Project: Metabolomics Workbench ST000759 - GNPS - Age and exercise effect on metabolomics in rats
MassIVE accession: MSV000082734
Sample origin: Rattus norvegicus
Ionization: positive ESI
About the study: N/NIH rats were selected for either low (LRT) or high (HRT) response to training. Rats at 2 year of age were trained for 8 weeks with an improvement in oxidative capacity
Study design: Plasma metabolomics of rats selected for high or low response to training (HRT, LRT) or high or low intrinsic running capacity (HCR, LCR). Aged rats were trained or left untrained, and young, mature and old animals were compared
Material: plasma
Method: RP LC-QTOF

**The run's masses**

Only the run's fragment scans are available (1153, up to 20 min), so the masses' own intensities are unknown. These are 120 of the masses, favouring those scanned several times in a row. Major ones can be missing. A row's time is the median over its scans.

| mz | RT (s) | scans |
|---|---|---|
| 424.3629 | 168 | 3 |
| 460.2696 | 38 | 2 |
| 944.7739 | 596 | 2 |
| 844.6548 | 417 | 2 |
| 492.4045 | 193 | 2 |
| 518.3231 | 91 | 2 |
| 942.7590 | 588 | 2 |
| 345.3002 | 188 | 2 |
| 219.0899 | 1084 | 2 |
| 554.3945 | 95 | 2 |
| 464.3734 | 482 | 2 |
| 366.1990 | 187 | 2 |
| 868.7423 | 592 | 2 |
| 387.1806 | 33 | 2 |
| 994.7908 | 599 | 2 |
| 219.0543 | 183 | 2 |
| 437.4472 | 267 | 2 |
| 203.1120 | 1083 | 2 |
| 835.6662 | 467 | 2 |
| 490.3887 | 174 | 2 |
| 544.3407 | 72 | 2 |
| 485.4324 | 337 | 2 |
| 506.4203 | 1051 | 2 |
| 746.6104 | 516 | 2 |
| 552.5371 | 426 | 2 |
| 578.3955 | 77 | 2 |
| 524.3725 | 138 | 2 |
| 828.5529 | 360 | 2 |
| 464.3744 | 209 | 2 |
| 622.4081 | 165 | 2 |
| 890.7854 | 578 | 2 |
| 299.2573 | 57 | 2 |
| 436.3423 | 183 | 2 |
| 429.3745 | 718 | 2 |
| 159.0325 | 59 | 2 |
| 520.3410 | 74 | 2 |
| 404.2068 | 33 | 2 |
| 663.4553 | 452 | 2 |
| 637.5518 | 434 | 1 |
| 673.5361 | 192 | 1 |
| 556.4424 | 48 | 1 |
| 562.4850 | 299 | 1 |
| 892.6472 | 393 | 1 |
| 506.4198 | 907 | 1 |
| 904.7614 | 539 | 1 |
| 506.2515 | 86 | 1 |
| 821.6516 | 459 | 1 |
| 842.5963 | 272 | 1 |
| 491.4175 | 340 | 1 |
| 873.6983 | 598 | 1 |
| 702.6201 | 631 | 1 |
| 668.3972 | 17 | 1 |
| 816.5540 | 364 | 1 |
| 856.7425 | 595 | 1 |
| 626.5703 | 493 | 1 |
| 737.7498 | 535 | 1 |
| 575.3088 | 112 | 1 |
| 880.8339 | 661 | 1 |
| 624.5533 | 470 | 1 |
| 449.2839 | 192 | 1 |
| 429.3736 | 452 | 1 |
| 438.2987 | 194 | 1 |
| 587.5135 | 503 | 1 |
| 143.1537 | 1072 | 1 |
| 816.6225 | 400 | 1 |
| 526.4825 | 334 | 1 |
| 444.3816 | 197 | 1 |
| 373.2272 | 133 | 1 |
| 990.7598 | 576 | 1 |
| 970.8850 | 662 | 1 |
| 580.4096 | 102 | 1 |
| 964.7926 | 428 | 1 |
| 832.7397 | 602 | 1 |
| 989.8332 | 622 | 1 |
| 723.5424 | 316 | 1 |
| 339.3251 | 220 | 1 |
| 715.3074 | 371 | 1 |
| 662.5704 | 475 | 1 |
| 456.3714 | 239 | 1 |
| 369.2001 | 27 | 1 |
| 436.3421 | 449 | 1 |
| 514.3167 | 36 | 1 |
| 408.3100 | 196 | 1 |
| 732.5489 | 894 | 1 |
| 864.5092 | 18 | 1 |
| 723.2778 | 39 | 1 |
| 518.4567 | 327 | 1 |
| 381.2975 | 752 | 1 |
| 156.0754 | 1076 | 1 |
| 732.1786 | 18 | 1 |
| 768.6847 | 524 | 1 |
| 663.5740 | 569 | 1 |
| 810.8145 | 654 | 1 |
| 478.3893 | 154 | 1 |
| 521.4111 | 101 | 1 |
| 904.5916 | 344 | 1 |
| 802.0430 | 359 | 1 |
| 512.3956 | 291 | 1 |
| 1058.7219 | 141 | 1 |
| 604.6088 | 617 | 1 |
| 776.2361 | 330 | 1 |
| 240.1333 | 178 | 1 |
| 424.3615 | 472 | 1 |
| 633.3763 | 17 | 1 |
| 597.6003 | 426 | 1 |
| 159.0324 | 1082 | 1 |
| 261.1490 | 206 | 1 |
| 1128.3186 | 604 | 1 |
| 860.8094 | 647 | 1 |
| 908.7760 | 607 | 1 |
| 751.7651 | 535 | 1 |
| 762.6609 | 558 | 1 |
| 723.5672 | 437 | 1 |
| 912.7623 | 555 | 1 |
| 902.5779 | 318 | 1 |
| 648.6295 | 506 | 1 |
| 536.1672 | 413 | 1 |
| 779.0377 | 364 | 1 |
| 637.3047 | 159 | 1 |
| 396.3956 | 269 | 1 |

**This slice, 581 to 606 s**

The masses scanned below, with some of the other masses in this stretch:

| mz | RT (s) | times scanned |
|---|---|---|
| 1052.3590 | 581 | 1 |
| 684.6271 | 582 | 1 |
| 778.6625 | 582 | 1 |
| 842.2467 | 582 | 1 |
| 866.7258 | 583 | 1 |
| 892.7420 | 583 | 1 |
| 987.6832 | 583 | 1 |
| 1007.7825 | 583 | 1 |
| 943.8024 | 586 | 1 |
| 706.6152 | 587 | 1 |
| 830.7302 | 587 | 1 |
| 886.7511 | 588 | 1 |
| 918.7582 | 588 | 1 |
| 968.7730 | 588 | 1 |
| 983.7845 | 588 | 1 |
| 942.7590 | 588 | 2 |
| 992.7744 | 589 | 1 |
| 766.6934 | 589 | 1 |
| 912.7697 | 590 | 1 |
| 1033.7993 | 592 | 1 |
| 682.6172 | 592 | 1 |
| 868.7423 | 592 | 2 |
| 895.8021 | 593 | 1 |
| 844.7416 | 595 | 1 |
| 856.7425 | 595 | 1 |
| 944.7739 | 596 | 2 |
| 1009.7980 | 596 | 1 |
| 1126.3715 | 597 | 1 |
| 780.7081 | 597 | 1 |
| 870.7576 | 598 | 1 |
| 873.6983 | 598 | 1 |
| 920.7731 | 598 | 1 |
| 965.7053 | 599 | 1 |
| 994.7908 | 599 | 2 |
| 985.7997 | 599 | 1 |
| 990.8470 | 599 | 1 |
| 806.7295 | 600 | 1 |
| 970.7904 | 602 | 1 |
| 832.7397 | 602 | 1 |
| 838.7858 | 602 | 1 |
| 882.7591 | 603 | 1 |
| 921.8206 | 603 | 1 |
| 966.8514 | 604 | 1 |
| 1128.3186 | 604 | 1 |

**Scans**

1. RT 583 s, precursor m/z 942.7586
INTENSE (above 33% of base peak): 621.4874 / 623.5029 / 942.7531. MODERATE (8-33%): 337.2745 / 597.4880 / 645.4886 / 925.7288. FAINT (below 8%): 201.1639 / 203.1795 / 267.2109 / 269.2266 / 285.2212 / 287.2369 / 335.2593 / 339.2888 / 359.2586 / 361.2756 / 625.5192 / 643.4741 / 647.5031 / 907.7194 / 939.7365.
[M+NH4]+ of TG 58:11, C61H96O6 (rule-based lipid annotation). Sum composition; the individual chains are not resolved.
Peaks: 942.7531 = precursor; 925.7288 = C61H97O6+ (loss of NH3); 907.7194 = C61H95O5+ (loss of H2O + NH3); 647.5031 = C43H67O4+; 645.4886 = C43H65O4+; 625.5192 = C41H69O4+; 623.5029 = C41H67O4+; 621.4874 = C41H65O4+; 597.4880 = C39H65O4+; 337.2745 = C21H37O3+; 287.2369 = C20H31O+; 285.2212 = C20H29O+; 269.2266 = C20H29+; 267.2109 = C20H27+; 203.1795 = C15H23+; 201.1639 = C15H21+

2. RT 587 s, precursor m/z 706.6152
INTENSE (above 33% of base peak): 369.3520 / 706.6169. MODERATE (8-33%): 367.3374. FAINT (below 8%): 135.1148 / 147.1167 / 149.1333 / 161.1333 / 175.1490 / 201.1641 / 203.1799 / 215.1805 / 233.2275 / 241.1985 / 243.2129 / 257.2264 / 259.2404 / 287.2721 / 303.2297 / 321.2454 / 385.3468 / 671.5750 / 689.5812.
Lipid CE 20:4;O (C47H76O3, [M+NH4]+); chains and positions are not fixed.
Peaks: 706.6169 = precursor; 689.5812 = C47H77O3+ (loss of NH3); 671.5750 = C47H75O2+ (loss of H2O + NH3); 385.3468 = C27H45O+; 369.3520 = C27H45+; 367.3374 = C27H43+

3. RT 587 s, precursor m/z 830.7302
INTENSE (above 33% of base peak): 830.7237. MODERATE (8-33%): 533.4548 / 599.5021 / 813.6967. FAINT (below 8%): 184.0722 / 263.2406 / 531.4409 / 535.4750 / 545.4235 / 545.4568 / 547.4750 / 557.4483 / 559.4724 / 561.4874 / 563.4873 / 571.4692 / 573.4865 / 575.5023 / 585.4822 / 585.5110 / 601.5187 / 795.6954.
[M+NH4]+ of TG 49:4, C52H92O6 (rule-based lipid annotation).
Peaks: 830.7237 = precursor; 813.6967 = C52H93O6+ (loss of NH3); 601.5187 = C39H69O4+; 599.5021 = C39H67O4+; 575.5023 = C37H67O4+; 573.4865 = C37H65O4+; 571.4692 = C37H63O4+; 561.4874 = C36H65O4+; 559.4724 = C36H63O4+; 547.4750 = C35H63O4+; 545.4568 = C35H61O4+; 535.4750 = C34H63O4+; 533.4548 = C34H61O4+; 531.4409 = C34H59O4+

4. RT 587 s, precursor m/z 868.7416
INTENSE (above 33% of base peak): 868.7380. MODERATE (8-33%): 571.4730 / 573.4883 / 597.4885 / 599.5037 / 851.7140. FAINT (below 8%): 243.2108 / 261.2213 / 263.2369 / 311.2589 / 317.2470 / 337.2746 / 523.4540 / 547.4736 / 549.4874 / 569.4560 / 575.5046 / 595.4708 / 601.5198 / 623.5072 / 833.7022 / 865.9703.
Lipid: TG 52:6 (C55H94O6, [M+NH4]+).
Peaks: 868.7380 = precursor; 851.7140 = C55H95O6+ (loss of NH3); 833.7022 = C55H93O5+ (loss of H2O + NH3); 601.5198 = C39H69O4+; 599.5037 = C39H67O4+; 597.4885 = C39H65O4+; 595.4708 = C39H63O4+; 575.5046 = C37H67O4+; 573.4883 = C37H65O4+; 571.4730 = C37H63O4+; 569.4560 = C37H61O4+; 547.4736 = C35H63O4+; 337.2746 = C21H37O3+; 261.2213 = C18H29O+

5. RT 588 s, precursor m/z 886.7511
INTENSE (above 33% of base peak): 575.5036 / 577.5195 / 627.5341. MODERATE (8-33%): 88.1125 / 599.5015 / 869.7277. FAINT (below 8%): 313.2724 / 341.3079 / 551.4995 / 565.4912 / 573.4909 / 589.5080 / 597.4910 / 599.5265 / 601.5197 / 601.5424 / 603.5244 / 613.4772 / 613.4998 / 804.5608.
Ion formula probably C55H100NO7+.
Peaks: 869.7277 = C55H97O7+ (loss of NH3); 627.5341 = C41H71O4+; 613.4998 = C36H69O7+; 613.4772 = C39H65O5+; 601.5197 = C39H69O4+; 599.5015 = C39H67O4+; 577.5195 = C37H69O4+; 575.5036 = C37H67O4+; 573.4909 = C37H65O4+; 551.4995 = C35H67O4+

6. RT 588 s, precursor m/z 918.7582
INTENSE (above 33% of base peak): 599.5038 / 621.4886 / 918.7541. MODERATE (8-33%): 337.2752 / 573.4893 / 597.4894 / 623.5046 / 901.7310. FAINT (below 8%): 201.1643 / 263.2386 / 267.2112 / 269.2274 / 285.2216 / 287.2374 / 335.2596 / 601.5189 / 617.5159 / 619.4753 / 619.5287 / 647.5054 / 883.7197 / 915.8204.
triacylglycerol; TG 56:9; C59H96O6; [M+NH4]+. Sum composition; the individual chains are not resolved.
Peaks: 918.7541 = precursor; 901.7310 = C59H97O6+ (loss of NH3); 883.7197 = C59H95O5+ (loss of H2O + NH3); 647.5054 = C43H67O4+; 623.5046 = C41H67O4+; 621.4886 = C41H65O4+; 619.4753 = C41H63O4+; 601.5189 = C39H69O4+; 599.5038 = C39H67O4+; 597.4894 = C39H65O4+; 573.4893 = C37H65O4+; 337.2752 = C21H37O3+; 285.2216 = C20H29O+; 267.2112 = C20H27+; 201.1643 = C15H21+

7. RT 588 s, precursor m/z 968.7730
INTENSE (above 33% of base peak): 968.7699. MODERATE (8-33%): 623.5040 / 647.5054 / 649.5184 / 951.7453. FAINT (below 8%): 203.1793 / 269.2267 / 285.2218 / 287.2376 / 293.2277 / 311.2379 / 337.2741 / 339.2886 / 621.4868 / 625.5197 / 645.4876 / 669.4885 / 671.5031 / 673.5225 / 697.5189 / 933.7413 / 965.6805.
Lipid: TG 60:12 (C63H98O6, [M+NH4]+).
Peaks: 968.7699 = precursor; 951.7453 = C63H99O6+ (loss of NH3); 671.5031 = C45H67O4+; 649.5184 = C43H69O4+; 647.5054 = C43H67O4+; 623.5040 = C41H67O4+; 621.4868 = C41H65O4+; 337.2741 = C21H37O3+; 311.2379 = C22H31O+; 269.2267 = C20H29+

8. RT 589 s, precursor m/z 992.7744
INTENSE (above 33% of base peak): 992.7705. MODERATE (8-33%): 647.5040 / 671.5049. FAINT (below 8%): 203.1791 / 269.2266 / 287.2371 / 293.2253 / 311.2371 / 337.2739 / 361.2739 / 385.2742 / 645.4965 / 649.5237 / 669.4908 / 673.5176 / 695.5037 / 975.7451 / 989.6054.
Level 3: TG 62:14 | C65H98O6 | [M+NH4]+.
Peaks: 992.7705 = precursor; 975.7451 = C65H99O6+ (loss of NH3); 695.5037 = C47H67O4+; 673.5176 = C45H69O4+; 671.5049 = C45H67O4+; 647.5040 = C43H67O4+; 385.2742 = C25H37O3+; 361.2739 = C23H37O3+; 311.2371 = C22H31O+; 269.2266 = C20H29+; 203.1791 = C15H23+

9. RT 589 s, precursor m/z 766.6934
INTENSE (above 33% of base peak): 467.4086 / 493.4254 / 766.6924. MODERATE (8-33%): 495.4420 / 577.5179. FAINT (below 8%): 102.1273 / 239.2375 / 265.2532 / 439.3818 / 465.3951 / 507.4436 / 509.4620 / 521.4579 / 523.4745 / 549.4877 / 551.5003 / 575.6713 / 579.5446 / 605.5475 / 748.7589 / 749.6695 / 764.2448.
Lipid: TG 44:1 (C47H88O6, [M+NH4]+). Only the total of carbons and double bonds is known.
Peaks: 766.6924 = precursor; 605.5475 = C39H73O4+; 577.5179 = C37H69O4+; 551.5003 = C35H67O4+; 549.4877 = C35H65O4+; 523.4745 = C33H63O4+; 521.4579 = C33H61O4+; 495.4420 = C31H59O4+; 493.4254 = C31H57O4+; 467.4086 = C29H55O4+; 465.3951 = C29H53O4+

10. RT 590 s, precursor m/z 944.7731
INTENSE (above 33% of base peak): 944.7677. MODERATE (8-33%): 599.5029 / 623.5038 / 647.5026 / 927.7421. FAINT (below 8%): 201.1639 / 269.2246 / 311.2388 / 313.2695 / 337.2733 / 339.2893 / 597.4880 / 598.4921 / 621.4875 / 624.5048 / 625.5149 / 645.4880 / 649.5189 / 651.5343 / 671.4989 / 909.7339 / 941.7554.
triacylglycerol; TG 58:10; C61H98O6; [M+NH4]+. Sum composition; the individual chains are not resolved.
Peaks: 944.7677 = precursor; 927.7421 = C61H99O6+ (loss of NH3); 909.7339 = C61H97O5+ (loss of H2O + NH3); 671.4989 = C45H67O4+; 651.5343 = C43H71O4+; 649.5189 = C43H69O4+; 647.5026 = C43H67O4+; 645.4880 = C43H65O4+; 625.5149 = C41H69O4+; 623.5038 = C41H67O4+; 621.4875 = C41H65O4+; 599.5029 = C39H67O4+; 597.4880 = C39H65O4+; 337.2733 = C21H37O3+; 311.2388 = C22H31O+; 269.2246 = C20H29+; 201.1639 = C15H21+

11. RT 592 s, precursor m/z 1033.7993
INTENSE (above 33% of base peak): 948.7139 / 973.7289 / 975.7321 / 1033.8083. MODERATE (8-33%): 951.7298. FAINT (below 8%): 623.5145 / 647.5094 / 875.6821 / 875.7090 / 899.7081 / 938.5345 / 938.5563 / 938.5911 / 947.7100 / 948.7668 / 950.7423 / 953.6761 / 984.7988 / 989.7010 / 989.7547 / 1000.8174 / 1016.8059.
Composition C67H105N2O6+; not identified further. This ion alone may not settle the call.
Peaks: 1033.8083 = precursor; 973.7289 = C65H97O6+ (loss of C2H8N2); 948.7139 = C62H94NO6+ (loss of C5H11N)

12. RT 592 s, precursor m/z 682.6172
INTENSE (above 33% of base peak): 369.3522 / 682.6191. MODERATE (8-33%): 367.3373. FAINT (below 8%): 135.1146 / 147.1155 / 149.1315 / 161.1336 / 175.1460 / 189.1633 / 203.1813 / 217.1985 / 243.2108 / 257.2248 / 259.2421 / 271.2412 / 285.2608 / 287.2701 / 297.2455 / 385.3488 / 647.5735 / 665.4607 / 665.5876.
Lipid CE 18:2;O (C45H76O3, [M+NH4]+); chains and positions are not fixed.
Peaks: 682.6191 = precursor; 665.5876 = C45H77O3+ (loss of NH3); 385.3488 = C27H45O+; 369.3522 = C27H45+; 367.3373 = C27H43+

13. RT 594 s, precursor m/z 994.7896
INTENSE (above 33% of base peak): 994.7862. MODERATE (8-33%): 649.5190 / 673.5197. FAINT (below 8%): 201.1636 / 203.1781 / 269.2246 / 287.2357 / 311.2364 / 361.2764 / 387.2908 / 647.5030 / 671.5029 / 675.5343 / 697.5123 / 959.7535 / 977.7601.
[M+NH4]+ of TG 62:13, C65H100O6 (rule-based lipid annotation). Only the total of carbons and double bonds is known.
Peaks: 994.7862 = precursor; 977.7601 = C65H101O6+ (loss of NH3); 675.5343 = C45H71O4+; 673.5197 = C45H69O4+; 671.5029 = C45H67O4+; 649.5190 = C43H69O4+; 647.5030 = C43H67O4+; 387.2908 = C25H39O3+; 311.2364 = C22H31O+; 269.2246 = C20H29+; 203.1781 = C15H23+

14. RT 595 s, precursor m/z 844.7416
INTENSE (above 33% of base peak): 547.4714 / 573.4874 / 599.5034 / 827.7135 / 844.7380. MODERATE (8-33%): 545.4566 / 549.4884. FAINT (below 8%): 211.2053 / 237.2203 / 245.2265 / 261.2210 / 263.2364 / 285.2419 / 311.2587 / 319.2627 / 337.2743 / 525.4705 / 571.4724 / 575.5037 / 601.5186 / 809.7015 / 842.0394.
[M+NH4]+ of TG 50:4, C53H94O6 (rule-based lipid annotation). Only the total of carbons and double bonds is known.
Peaks: 844.7380 = precursor; 827.7135 = C53H95O6+ (loss of NH3); 809.7015 = C53H93O5+ (loss of H2O + NH3); 601.5186 = C39H69O4+; 599.5034 = C39H67O4+; 575.5037 = C37H67O4+; 573.4874 = C37H65O4+; 571.4724 = C37H63O4+; 549.4884 = C35H65O4+; 547.4714 = C35H63O4+; 545.4566 = C35H61O4+; 263.2364 = C18H31O+

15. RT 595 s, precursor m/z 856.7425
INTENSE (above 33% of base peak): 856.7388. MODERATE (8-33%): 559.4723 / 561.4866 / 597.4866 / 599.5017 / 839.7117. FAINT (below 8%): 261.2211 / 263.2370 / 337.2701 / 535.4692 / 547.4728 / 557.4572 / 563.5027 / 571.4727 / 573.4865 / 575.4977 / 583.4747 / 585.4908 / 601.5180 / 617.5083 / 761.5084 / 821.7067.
Level 3: TG 51:5 | C54H94O6 | [M+NH4]+. Only the total of carbons and double bonds is known.
Peaks: 856.7388 = precursor; 839.7117 = C54H95O6+ (loss of NH3); 821.7067 = C54H93O5+ (loss of H2O + NH3); 601.5180 = C39H69O4+; 599.5017 = C39H67O4+; 597.4866 = C39H65O4+; 585.4908 = C38H65O4+; 583.4747 = C38H63O4+; 573.4865 = C37H65O4+; 571.4727 = C37H63O4+; 563.5027 = C36H67O4+; 561.4866 = C36H65O4+; 559.4723 = C36H63O4+; 557.4572 = C36H61O4+; 547.4728 = C35H63O4+; 535.4692 = C34H63O4+; 263.2370 = C18H31O+; 261.2211 = C18H29O+

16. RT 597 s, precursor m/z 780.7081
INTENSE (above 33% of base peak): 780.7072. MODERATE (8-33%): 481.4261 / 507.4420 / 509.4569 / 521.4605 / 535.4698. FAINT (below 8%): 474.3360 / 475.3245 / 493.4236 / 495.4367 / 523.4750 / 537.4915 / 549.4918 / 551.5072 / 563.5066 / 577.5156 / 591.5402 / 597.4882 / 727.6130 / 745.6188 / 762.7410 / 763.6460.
triacylglycerol; TG 45:1; C48H90O6; [M+NH4]+.
Peaks: 780.7072 = precursor; 577.5156 = C37H69O4+; 563.5066 = C36H67O4+; 551.5072 = C35H67O4+; 549.4918 = C35H65O4+; 537.4915 = C34H65O4+; 535.4698 = C34H63O4+; 523.4750 = C33H63O4+; 521.4605 = C33H61O4+; 509.4569 = C32H61O4+; 507.4420 = C32H59O4+; 495.4367 = C31H59O4+; 493.4236 = C31H57O4+; 481.4261 = C30H57O4+

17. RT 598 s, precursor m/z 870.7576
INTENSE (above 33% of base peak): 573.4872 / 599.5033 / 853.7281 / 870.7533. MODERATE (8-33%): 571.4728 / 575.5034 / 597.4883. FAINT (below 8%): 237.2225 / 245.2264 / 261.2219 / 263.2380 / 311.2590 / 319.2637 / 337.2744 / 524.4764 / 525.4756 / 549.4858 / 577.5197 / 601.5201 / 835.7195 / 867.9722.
Lipid: TG 52:5 (C55H96O6, [M+NH4]+).
Peaks: 870.7533 = precursor; 853.7281 = C55H97O6+ (loss of NH3); 835.7195 = C55H95O5+ (loss of H2O + NH3); 601.5201 = C39H69O4+; 599.5033 = C39H67O4+; 597.4883 = C39H65O4+; 575.5034 = C37H67O4+; 573.4872 = C37H65O4+; 571.4728 = C37H63O4+; 263.2380 = C18H31O+

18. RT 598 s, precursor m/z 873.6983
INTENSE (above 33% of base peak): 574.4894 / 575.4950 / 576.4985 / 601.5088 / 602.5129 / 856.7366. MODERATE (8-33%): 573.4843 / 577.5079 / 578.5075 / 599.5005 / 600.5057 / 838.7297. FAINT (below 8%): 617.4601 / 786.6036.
Composition C55H94NaO6+; not identified further. This ion alone may not settle the call.

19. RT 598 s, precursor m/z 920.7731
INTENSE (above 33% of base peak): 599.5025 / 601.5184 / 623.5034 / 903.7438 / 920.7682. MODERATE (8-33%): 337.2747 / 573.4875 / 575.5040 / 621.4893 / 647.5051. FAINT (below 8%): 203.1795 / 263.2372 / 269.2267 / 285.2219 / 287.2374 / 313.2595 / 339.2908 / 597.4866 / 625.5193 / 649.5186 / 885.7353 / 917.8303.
Lipid: TG 56:8 (C59H98O6, [M+NH4]+). Sum composition; the individual chains are not resolved.
Peaks: 920.7682 = precursor; 903.7438 = C59H99O6+ (loss of NH3); 885.7353 = C59H97O5+ (loss of H2O + NH3); 649.5186 = C43H69O4+; 647.5051 = C43H67O4+; 625.5193 = C41H69O4+; 623.5034 = C41H67O4+; 621.4893 = C41H65O4+; 601.5184 = C39H69O4+; 599.5025 = C39H67O4+; 597.4866 = C39H65O4+; 575.5040 = C37H67O4+; 573.4875 = C37H65O4+; 339.2908 = C21H39O3+; 337.2747 = C21H37O3+; 287.2374 = C20H31O+; 285.2219 = C20H29O+; 269.2267 = C20H29+; 203.1795 = C15H23+

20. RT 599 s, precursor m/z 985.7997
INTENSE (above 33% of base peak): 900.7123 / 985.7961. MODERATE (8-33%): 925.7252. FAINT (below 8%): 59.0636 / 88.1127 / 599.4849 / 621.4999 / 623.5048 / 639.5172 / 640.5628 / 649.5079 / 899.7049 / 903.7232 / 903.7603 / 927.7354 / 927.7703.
Composition C63H105N2O6+; not identified further. This ion alone may not settle the call.
Peaks: 985.7961 = precursor; 927.7354 = C61H99O6+ (loss of C2H6N2); 925.7252 = C61H97O6+ (loss of C2H8N2); 900.7123 = C58H94NO6+ (loss of C5H11N); 639.5172 = C45H67O2+

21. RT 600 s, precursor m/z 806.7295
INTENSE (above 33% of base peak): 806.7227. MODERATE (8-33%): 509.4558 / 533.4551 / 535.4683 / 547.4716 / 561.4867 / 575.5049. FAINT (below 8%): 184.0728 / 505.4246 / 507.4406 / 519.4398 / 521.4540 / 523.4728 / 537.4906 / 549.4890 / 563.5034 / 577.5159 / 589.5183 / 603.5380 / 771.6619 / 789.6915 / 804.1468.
triacylglycerol; TG 47:2; C50H92O6; [M+NH4]+. Sum composition; the individual chains are not resolved.
Peaks: 806.7227 = precursor; 603.5380 = C39H71O4+; 589.5183 = C38H69O4+; 577.5159 = C37H69O4+; 575.5049 = C37H67O4+; 563.5034 = C36H67O4+; 561.4867 = C36H65O4+; 549.4890 = C35H65O4+; 547.4716 = C35H63O4+; 537.4906 = C34H65O4+; 535.4683 = C34H63O4+; 533.4551 = C34H61O4+; 523.4728 = C33H63O4+; 521.4540 = C33H61O4+; 519.4398 = C33H59O4+; 509.4558 = C32H61O4+; 507.4406 = C32H59O4+

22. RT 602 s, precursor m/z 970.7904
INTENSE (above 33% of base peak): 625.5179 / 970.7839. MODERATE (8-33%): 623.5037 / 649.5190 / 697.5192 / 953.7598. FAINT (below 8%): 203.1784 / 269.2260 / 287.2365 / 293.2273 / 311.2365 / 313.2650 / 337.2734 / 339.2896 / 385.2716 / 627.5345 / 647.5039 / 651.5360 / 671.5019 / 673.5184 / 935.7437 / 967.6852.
triacylglycerol; TG 60:11; C63H100O6; [M+NH4]+.
Peaks: 970.7839 = precursor; 953.7598 = C63H101O6+ (loss of NH3); 697.5192 = C47H69O4+; 673.5184 = C45H69O4+; 671.5019 = C45H67O4+; 651.5360 = C43H71O4+; 649.5190 = C43H69O4+; 647.5039 = C43H67O4+; 627.5345 = C41H71O4+; 625.5179 = C41H69O4+; 623.5037 = C41H67O4+; 339.2896 = C21H39O3+; 337.2734 = C21H37O3+; 311.2365 = C22H31O+; 293.2273 = C22H29+

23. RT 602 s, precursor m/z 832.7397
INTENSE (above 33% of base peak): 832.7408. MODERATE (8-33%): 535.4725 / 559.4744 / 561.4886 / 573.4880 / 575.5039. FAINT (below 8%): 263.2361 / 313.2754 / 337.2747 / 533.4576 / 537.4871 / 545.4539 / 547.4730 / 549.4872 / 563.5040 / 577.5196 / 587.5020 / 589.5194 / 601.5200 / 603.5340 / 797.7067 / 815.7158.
triacylglycerol; TG 49:3; C52H94O6; [M+NH4]+. Only the total of carbons and double bonds is known.
Peaks: 832.7408 = precursor; 815.7158 = C52H95O6+ (loss of NH3); 797.7067 = C52H93O5+ (loss of H2O + NH3); 601.5200 = C39H69O4+; 587.5020 = C38H67O4+; 575.5039 = C37H67O4+; 573.4880 = C37H65O4+; 563.5040 = C36H67O4+; 561.4886 = C36H65O4+; 559.4744 = C36H63O4+; 549.4872 = C35H65O4+; 547.4730 = C35H63O4+; 545.4539 = C35H61O4+; 537.4871 = C34H65O4+; 535.4725 = C34H63O4+; 533.4576 = C34H61O4+

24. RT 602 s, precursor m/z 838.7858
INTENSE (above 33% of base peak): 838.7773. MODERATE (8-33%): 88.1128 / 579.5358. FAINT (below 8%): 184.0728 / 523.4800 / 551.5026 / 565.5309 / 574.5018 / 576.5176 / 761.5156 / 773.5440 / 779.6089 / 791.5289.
Composition C52H104NO6+; not identified further.
Peaks: 838.7773 = precursor; 579.5358 = C37H71O4+; 576.5176 = C33H70NO6+; 574.5018 = C33H68NO6+; 551.5026 = C35H67O4+

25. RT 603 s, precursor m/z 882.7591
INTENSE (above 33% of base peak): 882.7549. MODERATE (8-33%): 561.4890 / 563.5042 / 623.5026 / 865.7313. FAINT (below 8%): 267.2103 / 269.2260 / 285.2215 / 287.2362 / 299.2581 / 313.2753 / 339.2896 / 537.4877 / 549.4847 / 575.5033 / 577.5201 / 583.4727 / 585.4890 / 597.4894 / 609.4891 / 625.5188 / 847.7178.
Level 3: TG 53:6 | C56H96O6 | [M+NH4]+.
Peaks: 882.7549 = precursor; 865.7313 = C56H97O6+ (loss of NH3); 625.5188 = C41H69O4+; 623.5026 = C41H67O4+; 609.4891 = C40H65O4+; 597.4894 = C39H65O4+; 585.4890 = C38H65O4+; 583.4727 = C38H63O4+; 577.5201 = C37H69O4+; 575.5033 = C37H67O4+; 563.5042 = C36H67O4+; 561.4890 = C36H65O4+; 549.4847 = C35H65O4+; 537.4877 = C34H65O4+; 339.2896 = C21H39O3+; 299.2581 = C18H35O3+; 287.2362 = C20H31O+; 285.2215 = C20H29O+; 267.2103 = C20H27+

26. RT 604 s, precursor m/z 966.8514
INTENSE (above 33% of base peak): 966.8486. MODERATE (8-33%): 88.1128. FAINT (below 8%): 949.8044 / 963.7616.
Ion formula probably C62H112NO6+.

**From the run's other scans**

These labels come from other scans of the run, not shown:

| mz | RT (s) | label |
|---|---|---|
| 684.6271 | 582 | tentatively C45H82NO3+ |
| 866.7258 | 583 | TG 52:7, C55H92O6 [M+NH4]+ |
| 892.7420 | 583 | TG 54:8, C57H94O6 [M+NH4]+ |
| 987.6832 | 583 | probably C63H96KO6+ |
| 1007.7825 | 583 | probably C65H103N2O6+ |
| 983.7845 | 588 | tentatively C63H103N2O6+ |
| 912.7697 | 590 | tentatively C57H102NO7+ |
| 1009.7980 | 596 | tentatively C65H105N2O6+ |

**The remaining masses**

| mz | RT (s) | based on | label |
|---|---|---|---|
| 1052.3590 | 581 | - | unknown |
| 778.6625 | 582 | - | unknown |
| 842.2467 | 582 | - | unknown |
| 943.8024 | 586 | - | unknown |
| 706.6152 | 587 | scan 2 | CE 20:4;O, C47H76O3 [M+NH4]+ |
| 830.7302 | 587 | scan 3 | TG 49:4, C52H92O6 [M+NH4]+ |
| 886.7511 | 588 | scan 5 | tentatively C55H100NO7+ |
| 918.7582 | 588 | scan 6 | TG 56:9, C59H96O6 [M+NH4]+ |
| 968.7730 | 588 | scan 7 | TG 60:12, C63H98O6 [M+NH4]+ |
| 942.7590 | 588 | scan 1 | TG 58:11, C61H96O6 [M+NH4]+ |
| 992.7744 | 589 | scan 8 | TG 62:14, C65H98O6 [M+NH4]+ |
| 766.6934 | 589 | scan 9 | TG 44:1, C47H88O6 [M+NH4]+ |
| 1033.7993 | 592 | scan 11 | probably C67H105N2O6+ |
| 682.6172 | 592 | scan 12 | CE 18:2;O, C45H76O3 [M+NH4]+ |
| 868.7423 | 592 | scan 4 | TG 52:6, C55H94O6 [M+NH4]+ |
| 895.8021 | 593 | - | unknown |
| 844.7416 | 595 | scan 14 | TG 50:4, C53H94O6 [M+NH4]+ |
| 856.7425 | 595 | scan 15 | TG 51:5, C54H94O6 [M+NH4]+ |
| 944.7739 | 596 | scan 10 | TG 58:10, C61H98O6 [M+NH4]+ |
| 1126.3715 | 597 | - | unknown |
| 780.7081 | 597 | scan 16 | TG 45:1, C48H90O6 [M+NH4]+ |
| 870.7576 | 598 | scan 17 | TG 52:5, C55H96O6 [M+NH4]+ |
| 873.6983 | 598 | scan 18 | probably C55H94NaO6+ |
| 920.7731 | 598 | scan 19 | TG 56:8, C59H98O6 [M+NH4]+ |
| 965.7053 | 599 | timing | probably [M+K]+ of the molecule that gives 944.7739 (TG 58:10) |
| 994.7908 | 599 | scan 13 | TG 62:13, C65H100O6 [M+NH4]+ |
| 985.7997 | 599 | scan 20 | probably C63H105N2O6+ |
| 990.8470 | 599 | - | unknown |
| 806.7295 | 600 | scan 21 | TG 47:2, C50H92O6 [M+NH4]+ |
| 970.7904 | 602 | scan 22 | TG 60:11, C63H100O6 [M+NH4]+ |
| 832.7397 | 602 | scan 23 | TG 49:3, C52H94O6 [M+NH4]+ |
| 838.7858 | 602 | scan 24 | C52H104NO6+ |
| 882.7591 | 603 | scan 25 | TG 53:6, C56H96O6 [M+NH4]+ |
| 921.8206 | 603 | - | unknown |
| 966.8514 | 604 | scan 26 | tentatively C62H112NO6+ |
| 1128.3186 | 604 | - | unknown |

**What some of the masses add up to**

- At 596 s, 2 masses probably come from one molecule, TG 58:10 (C61H98O6): 944.7739 [M+NH4]+ and 965.7053 [M+K]+.